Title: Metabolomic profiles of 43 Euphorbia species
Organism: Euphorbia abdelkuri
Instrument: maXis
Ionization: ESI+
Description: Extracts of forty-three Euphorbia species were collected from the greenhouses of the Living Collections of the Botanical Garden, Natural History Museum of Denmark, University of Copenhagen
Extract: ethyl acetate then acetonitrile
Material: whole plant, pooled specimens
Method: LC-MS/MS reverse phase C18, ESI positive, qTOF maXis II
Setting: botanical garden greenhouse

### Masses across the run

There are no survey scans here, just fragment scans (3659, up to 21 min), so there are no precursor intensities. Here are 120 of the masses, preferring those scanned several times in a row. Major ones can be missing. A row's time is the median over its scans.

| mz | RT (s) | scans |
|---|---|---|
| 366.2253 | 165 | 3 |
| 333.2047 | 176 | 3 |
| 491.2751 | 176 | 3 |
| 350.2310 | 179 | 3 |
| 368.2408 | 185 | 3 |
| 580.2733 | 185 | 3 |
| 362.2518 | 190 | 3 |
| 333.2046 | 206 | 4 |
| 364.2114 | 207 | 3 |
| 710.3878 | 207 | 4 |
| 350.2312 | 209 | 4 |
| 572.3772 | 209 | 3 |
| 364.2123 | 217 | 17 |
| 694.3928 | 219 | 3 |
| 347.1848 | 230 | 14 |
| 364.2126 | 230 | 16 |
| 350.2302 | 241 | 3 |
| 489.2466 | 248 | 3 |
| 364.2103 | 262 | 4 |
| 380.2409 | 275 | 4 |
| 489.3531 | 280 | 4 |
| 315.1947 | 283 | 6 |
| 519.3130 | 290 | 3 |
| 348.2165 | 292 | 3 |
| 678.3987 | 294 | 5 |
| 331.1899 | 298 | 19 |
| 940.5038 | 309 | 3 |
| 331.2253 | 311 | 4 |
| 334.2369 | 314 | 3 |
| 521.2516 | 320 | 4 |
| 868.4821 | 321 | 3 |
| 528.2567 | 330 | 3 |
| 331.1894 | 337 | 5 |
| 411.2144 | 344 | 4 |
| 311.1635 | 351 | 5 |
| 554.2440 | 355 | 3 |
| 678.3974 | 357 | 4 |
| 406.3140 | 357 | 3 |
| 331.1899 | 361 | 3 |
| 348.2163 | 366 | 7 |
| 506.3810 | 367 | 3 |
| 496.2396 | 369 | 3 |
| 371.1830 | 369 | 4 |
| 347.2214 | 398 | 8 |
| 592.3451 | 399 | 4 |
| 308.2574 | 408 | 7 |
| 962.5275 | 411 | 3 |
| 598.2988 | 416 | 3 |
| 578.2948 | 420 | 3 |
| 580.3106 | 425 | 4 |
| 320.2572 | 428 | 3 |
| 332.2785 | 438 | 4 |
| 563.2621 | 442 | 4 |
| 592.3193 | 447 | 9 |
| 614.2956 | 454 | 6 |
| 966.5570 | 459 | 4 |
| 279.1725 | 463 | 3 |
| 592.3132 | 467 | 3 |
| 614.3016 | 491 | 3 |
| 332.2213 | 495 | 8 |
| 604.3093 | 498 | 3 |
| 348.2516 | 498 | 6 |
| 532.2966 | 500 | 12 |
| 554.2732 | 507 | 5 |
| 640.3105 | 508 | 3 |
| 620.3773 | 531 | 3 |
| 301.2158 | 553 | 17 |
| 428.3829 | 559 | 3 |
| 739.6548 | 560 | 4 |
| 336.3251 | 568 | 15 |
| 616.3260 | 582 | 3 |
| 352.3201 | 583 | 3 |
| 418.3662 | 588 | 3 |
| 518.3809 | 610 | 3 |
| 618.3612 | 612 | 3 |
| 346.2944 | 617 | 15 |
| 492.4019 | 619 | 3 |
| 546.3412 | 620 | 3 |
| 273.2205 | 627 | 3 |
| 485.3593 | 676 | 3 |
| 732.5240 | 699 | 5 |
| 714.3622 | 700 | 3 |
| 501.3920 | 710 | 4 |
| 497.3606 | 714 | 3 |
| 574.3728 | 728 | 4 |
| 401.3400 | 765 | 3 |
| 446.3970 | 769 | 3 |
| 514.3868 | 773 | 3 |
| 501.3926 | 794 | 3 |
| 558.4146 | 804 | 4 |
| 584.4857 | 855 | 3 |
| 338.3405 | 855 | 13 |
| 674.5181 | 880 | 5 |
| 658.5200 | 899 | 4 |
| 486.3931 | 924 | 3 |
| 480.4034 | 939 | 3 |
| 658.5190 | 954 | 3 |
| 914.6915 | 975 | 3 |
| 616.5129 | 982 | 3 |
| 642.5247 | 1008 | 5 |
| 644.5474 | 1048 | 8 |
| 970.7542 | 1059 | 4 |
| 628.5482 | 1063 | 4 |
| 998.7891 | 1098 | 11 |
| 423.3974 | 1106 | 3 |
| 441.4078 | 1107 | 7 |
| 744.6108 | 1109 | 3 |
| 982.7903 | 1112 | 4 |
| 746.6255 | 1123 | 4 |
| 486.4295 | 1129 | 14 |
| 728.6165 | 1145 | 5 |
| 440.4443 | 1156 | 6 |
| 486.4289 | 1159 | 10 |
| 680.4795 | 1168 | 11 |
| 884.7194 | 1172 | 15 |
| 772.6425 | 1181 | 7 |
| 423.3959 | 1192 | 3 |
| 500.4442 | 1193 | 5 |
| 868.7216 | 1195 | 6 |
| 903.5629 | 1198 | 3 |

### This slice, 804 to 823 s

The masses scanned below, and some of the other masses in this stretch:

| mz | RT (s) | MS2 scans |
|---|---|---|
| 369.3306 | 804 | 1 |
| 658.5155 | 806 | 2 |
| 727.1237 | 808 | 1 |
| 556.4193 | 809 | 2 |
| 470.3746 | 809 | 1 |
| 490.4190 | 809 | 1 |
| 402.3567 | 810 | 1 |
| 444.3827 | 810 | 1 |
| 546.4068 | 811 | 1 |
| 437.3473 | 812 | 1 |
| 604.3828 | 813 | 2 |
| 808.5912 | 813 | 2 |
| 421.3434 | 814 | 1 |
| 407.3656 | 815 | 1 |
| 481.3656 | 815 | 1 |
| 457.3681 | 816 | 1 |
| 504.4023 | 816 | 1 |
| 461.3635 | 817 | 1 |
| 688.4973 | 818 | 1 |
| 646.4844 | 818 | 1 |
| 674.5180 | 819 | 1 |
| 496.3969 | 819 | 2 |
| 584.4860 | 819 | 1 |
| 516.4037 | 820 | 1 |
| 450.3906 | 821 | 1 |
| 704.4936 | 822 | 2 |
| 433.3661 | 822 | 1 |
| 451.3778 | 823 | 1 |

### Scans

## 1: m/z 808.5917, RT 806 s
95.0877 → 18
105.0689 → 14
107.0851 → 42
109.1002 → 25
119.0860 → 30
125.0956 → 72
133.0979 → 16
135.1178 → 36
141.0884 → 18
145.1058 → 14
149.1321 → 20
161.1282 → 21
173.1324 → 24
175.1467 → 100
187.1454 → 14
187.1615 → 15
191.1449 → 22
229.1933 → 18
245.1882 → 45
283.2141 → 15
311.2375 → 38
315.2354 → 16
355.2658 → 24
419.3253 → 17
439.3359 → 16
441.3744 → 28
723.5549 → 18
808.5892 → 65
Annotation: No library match. No formula scored well. By mass alone: 125.0956 C8H13O+, 109.1002 C8H13+, 107.0851 C8H11+, 105.0689 C8H9+.

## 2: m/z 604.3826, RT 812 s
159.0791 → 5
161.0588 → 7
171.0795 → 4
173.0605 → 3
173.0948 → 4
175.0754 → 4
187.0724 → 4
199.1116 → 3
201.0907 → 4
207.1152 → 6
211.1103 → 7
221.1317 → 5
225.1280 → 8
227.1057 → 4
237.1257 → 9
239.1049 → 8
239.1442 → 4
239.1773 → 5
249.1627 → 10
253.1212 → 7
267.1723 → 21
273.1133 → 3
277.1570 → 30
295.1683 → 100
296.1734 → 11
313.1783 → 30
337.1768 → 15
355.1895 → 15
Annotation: Likely formula C34H50O8 ([M+NH4]+, ion C34H54NO8+). (p = 0.99). Class: Prenol lipids.
Peaks:
  355.1895 C22H27O4+
  313.1783 C20H25O3+
  295.1683 C20H23O2+
  277.1570 C20H21O+
  267.1723 C19H23O+
  253.1212 C17H17O2+
  249.1627 C19H21+
  239.1773 C18H23+
  239.1049 C16H15O2+
  237.1257 C17H17O+
  221.1317 C17H17+
  211.1103 C15H15O+
  207.1152 C16H15+
  161.0588 C10H9O2+
  159.0791 C11H11O+
Chance of each structure for C34H50O8 [M+NH4]+:
  CCCCCCCCCC(=O)OC1C(C)C2(O)C3C=C(C)C(=O)C3CC(COC(C)=O)=CC2C2C(C)(C)C12OC(C)=O (15%)
  C=CC(=C)CCC1(C)C(C)CC(OC(=O)CCCCCCCCC)C23C(=CC(=O)CC12)C(OC(C)=O)OC3OC(C)=O (9%)
  something else (76%)

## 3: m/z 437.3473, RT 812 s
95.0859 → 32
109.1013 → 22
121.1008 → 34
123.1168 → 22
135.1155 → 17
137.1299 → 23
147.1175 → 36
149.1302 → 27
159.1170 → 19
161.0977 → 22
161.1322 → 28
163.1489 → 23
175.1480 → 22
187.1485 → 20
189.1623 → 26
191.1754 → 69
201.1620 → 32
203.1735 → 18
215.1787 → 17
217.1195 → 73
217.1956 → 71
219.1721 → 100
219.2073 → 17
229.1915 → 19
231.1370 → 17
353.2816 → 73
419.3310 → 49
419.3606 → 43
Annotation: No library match. No formula scored well. By mass alone: 135.1155 C10H15+.

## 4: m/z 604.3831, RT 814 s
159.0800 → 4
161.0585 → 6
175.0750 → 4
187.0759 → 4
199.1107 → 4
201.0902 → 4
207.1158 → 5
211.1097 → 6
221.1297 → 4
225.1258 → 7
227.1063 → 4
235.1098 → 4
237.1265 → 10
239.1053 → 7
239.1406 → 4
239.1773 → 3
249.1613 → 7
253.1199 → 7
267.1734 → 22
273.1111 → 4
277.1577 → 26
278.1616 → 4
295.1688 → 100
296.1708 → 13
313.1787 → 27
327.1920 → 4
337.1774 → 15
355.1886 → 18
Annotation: Likely formula C34H50O8 ([M+NH4]+, ion C34H54NO8+).

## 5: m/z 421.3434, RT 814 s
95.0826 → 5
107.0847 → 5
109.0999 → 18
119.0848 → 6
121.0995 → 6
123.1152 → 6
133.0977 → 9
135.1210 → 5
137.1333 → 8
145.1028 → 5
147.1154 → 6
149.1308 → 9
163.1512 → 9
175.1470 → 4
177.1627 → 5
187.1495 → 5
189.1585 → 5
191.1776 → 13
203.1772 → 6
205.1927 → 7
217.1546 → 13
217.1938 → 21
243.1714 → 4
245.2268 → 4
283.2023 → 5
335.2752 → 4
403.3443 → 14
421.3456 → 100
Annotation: Ion formula C30H45O+; adduct and structure open.

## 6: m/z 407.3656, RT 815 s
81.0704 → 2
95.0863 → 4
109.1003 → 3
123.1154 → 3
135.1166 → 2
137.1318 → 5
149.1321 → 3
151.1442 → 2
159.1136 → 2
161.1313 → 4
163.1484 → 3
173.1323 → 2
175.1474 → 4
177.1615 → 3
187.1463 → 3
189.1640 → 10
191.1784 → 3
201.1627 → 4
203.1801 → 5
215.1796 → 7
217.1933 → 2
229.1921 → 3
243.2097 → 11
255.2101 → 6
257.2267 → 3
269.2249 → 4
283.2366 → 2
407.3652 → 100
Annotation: Ion formula C30H47+; adduct and structure open. (p = 0.97).
Peaks:
  407.3652 C30H47+ (precursor)
  269.2249 C20H29+
  255.2101 C19H27+
  243.2097 C18H27+
  217.1933 C16H25+
  201.1627 C15H21+
  187.1463 C14H19+
  175.1474 C13H19+
  173.1323 C13H17+
  161.1313 C12H17+
  137.1318 C10H17+
  135.1166 C10H15+
  123.1154 C9H15+
  109.1003 C8H13+

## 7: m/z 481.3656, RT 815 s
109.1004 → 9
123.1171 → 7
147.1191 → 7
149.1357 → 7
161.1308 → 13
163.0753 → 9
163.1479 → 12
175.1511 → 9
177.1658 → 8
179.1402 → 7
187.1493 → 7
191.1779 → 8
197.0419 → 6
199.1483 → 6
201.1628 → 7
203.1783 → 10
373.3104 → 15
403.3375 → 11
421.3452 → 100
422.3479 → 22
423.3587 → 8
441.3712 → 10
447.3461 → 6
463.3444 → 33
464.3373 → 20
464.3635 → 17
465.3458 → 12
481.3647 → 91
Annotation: Tentative composition C32H49O3+. This ion alone may not settle the call. (p = 0.58).
Peaks:
  481.3647 C32H49O3+ (precursor)
  464.3635 C32H48O2+•
  423.3587 C30H47O+ (loss of C2H2O2)
  421.3452 C30H45O+ (loss of C2H4O2)
  203.1783 C15H23+
  201.1628 C15H21+
  163.1479 C12H19+
  161.1308 C12H17+
  109.1004 C8H13+

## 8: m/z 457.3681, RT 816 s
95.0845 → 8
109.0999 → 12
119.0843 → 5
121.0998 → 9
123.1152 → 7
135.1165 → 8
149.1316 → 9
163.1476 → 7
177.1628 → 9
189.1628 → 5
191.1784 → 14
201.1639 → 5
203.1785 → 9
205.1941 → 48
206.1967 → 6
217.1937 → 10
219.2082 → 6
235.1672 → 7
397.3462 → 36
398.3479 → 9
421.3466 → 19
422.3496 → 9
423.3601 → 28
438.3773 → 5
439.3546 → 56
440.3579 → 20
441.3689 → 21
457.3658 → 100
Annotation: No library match. No formula scored well. Mass differences fit 2 H2O to 421.3466, C2H4O2 to 397.3462. By mass alone: 163.1476 C12H19+, 135.1165 C10H15+, 119.0843 C9H11+, 109.0999 C8H13+, 95.0845 C7H11+.

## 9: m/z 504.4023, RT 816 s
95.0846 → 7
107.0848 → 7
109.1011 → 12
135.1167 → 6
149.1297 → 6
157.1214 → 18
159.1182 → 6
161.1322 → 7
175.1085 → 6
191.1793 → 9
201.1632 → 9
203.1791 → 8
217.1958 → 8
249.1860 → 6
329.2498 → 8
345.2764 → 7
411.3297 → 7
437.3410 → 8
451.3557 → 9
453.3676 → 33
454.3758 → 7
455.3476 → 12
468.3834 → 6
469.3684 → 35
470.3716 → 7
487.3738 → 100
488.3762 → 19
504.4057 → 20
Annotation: Tentative composition C31H54NO4+. (p = 0.88).
Peaks:
  504.4057 C31H54NO4+ (precursor)
  487.3738 C31H51O4+ (loss of NH3)
  455.3476 C30H47O3+
  451.3557 C31H47O2+ (loss of 2 H2O + NH3)
  345.2764 C23H37O2+
  201.1632 C15H21+
  161.1322 C12H17+
  157.1214 C9H17O2+
  135.1167 C10H15+
  109.1011 C8H13+
  107.0848 C8H11+
  95.0846 C7H11+

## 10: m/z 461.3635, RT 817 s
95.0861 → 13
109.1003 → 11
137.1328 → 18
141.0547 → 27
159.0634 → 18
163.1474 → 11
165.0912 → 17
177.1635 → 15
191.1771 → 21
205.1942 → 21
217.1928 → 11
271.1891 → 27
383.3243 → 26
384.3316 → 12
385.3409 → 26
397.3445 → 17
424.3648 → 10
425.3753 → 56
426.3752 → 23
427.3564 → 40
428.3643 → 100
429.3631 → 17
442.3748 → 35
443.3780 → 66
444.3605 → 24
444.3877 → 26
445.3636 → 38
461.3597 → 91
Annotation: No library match. No formula scored well. By mass alone: 163.1474 C12H19+, 109.1003 C8H13+.

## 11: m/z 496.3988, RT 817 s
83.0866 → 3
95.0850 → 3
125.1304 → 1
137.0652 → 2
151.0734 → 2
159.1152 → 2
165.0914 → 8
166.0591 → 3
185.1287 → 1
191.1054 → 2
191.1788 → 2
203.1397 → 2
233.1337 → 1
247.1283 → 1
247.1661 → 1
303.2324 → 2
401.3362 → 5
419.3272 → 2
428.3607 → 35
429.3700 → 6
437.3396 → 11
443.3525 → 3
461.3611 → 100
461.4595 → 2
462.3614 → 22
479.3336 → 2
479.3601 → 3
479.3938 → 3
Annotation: Likely formula C29H50O5 ([M+NH4]+, ion C29H54NO5+). (p = 0.70).
Peaks:
  461.3611 C29H49O4+ (loss of H2O + NH3)

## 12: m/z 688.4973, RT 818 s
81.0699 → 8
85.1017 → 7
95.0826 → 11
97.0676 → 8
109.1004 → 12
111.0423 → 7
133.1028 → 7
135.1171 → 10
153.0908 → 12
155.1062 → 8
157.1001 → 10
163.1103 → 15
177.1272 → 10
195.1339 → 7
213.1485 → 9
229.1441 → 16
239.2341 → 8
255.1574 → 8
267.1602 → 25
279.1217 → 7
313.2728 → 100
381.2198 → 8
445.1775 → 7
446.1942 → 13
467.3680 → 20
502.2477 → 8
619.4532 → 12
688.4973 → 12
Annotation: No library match. No formula scored well. By mass alone: 157.1001 C12H13+, 155.1062 C9H15O2+, 109.1004 C8H13+, 81.0699 C6H9+.

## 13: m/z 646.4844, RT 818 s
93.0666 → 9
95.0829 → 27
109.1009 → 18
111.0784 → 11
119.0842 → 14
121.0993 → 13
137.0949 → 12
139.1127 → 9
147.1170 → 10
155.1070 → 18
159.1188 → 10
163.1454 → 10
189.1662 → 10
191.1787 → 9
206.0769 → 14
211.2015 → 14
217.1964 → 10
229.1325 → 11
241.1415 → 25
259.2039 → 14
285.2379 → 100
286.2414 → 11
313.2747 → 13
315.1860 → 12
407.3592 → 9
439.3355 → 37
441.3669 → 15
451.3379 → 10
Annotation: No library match. No formula scored well. By mass alone: 119.0842 C9H11+, 109.1009 C8H13+.

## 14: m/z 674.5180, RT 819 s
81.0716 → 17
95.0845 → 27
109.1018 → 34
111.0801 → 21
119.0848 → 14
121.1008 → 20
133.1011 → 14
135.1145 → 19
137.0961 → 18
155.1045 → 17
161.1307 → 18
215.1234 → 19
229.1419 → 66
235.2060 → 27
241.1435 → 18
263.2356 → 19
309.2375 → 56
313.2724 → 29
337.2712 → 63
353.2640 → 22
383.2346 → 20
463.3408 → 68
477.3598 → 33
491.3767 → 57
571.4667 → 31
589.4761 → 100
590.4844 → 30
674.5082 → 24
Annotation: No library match. No formula scored well. By mass alone: 161.1307 C12H17+, 119.0848 C9H11+, 111.0801 C7H11O+, 95.0845 C7H11+.

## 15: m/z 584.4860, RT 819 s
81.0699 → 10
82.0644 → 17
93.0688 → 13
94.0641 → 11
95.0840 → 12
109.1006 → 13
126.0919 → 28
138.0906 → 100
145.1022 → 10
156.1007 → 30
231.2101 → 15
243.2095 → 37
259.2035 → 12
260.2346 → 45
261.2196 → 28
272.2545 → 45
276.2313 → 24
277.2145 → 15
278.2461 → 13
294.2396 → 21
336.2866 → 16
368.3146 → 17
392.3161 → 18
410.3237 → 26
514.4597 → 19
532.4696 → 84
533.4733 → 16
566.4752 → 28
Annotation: Likely formula C34H65NO6 ([M+H]+, ion C34H66NO6+). (p = 0.90).
Peaks:
  566.4752 C34H64NO5+ (loss of H2O)
  410.3237 C24H44NO4+
  368.3146 C22H42NO3+
  336.2866 C21H38NO2+
  294.2396 C18H32NO2+
  278.2461 C18H32NO+
  277.2145 C18H29O2+
  276.2313 C18H30NO+
  261.2196 C18H29O+
  260.2346 C18H30N+
  259.2035 C18H27O+
  243.2095 C18H27+
  231.2101 C17H27+
  156.1007 C8H14NO2+
  138.0906 C8H12NO+
  109.1006 C8H13+
  95.0840 C7H11+
  94.0641 C6H8N+
  93.0688 C7H9+
  82.0644 C5H8N+
  81.0699 C6H9+

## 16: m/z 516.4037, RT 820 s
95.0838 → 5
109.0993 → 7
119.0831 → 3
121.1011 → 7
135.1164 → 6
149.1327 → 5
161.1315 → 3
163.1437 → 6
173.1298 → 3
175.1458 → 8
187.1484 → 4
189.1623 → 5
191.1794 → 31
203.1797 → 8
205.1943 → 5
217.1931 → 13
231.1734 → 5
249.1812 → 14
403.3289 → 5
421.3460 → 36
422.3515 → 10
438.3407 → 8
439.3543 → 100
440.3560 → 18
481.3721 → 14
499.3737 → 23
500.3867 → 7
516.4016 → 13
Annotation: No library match. No formula scored well. By mass alone: 135.1164 C10H15+.

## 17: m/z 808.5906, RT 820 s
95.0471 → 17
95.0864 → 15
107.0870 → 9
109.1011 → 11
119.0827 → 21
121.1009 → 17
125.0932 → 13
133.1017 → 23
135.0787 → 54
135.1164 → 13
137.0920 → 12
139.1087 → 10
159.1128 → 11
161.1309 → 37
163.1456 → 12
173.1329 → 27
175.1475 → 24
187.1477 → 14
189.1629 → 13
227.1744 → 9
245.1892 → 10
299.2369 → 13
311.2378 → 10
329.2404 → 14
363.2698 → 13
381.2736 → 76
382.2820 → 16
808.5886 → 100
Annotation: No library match. No formula scored well. By mass alone: 161.1309 C12H17+, 135.1164 C10H15+, 109.1011 C8H13+.

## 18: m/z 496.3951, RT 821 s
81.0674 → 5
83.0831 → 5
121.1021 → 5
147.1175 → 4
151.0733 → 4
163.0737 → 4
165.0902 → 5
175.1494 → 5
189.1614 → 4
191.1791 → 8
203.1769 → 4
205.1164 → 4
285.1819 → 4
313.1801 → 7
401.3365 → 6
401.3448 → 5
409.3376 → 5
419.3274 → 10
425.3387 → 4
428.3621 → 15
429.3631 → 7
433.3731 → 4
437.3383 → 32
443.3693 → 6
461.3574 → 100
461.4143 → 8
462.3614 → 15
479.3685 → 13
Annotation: Tentative composition C29H54NO5+. A better scan would help confirm this. (p = 0.71).
Peaks:
  479.3685 C29H51O5+ (loss of NH3)
  461.3574 C29H49O4+ (loss of H2O + NH3)
  443.3693 C26H51O5+ (loss of C3H3N)
  425.3387 C29H45O2+
  165.0902 C10H13O2+

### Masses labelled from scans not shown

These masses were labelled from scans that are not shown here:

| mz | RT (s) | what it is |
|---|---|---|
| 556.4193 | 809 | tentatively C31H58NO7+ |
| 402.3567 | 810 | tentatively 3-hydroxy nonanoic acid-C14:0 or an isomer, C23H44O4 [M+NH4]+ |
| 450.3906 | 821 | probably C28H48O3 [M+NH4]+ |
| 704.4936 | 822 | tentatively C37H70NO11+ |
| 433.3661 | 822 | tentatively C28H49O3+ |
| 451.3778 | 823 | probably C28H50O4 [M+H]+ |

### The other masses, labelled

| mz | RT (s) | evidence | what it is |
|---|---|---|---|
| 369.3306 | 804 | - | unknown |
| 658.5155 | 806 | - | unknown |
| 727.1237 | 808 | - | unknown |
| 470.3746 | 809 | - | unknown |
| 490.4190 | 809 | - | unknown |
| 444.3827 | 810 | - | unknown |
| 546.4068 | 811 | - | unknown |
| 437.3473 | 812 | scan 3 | unknown |
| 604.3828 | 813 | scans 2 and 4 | probably C34H50O8 [M+NH4]+ |
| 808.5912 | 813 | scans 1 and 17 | unknown |
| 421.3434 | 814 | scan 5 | probably C30H45O+ |
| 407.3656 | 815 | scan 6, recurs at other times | C30H47+ (perhaps background, or a peak's tail) |
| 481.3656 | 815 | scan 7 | tentatively C32H49O3+ |
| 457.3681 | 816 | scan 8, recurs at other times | unknown (perhaps background, or a peak's tail) |
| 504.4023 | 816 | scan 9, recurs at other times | tentatively C31H54NO4+ (perhaps background, or a peak's tail) |
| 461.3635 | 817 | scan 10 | unknown |
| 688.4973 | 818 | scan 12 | unknown |
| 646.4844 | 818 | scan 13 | unknown |
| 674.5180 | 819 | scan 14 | unknown |
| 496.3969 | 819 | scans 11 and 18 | probably C29H50O5 [M+NH4]+ |
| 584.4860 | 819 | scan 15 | probably C34H65NO6 [M+H]+ |
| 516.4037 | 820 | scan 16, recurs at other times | unknown (perhaps background, or a peak's tail) |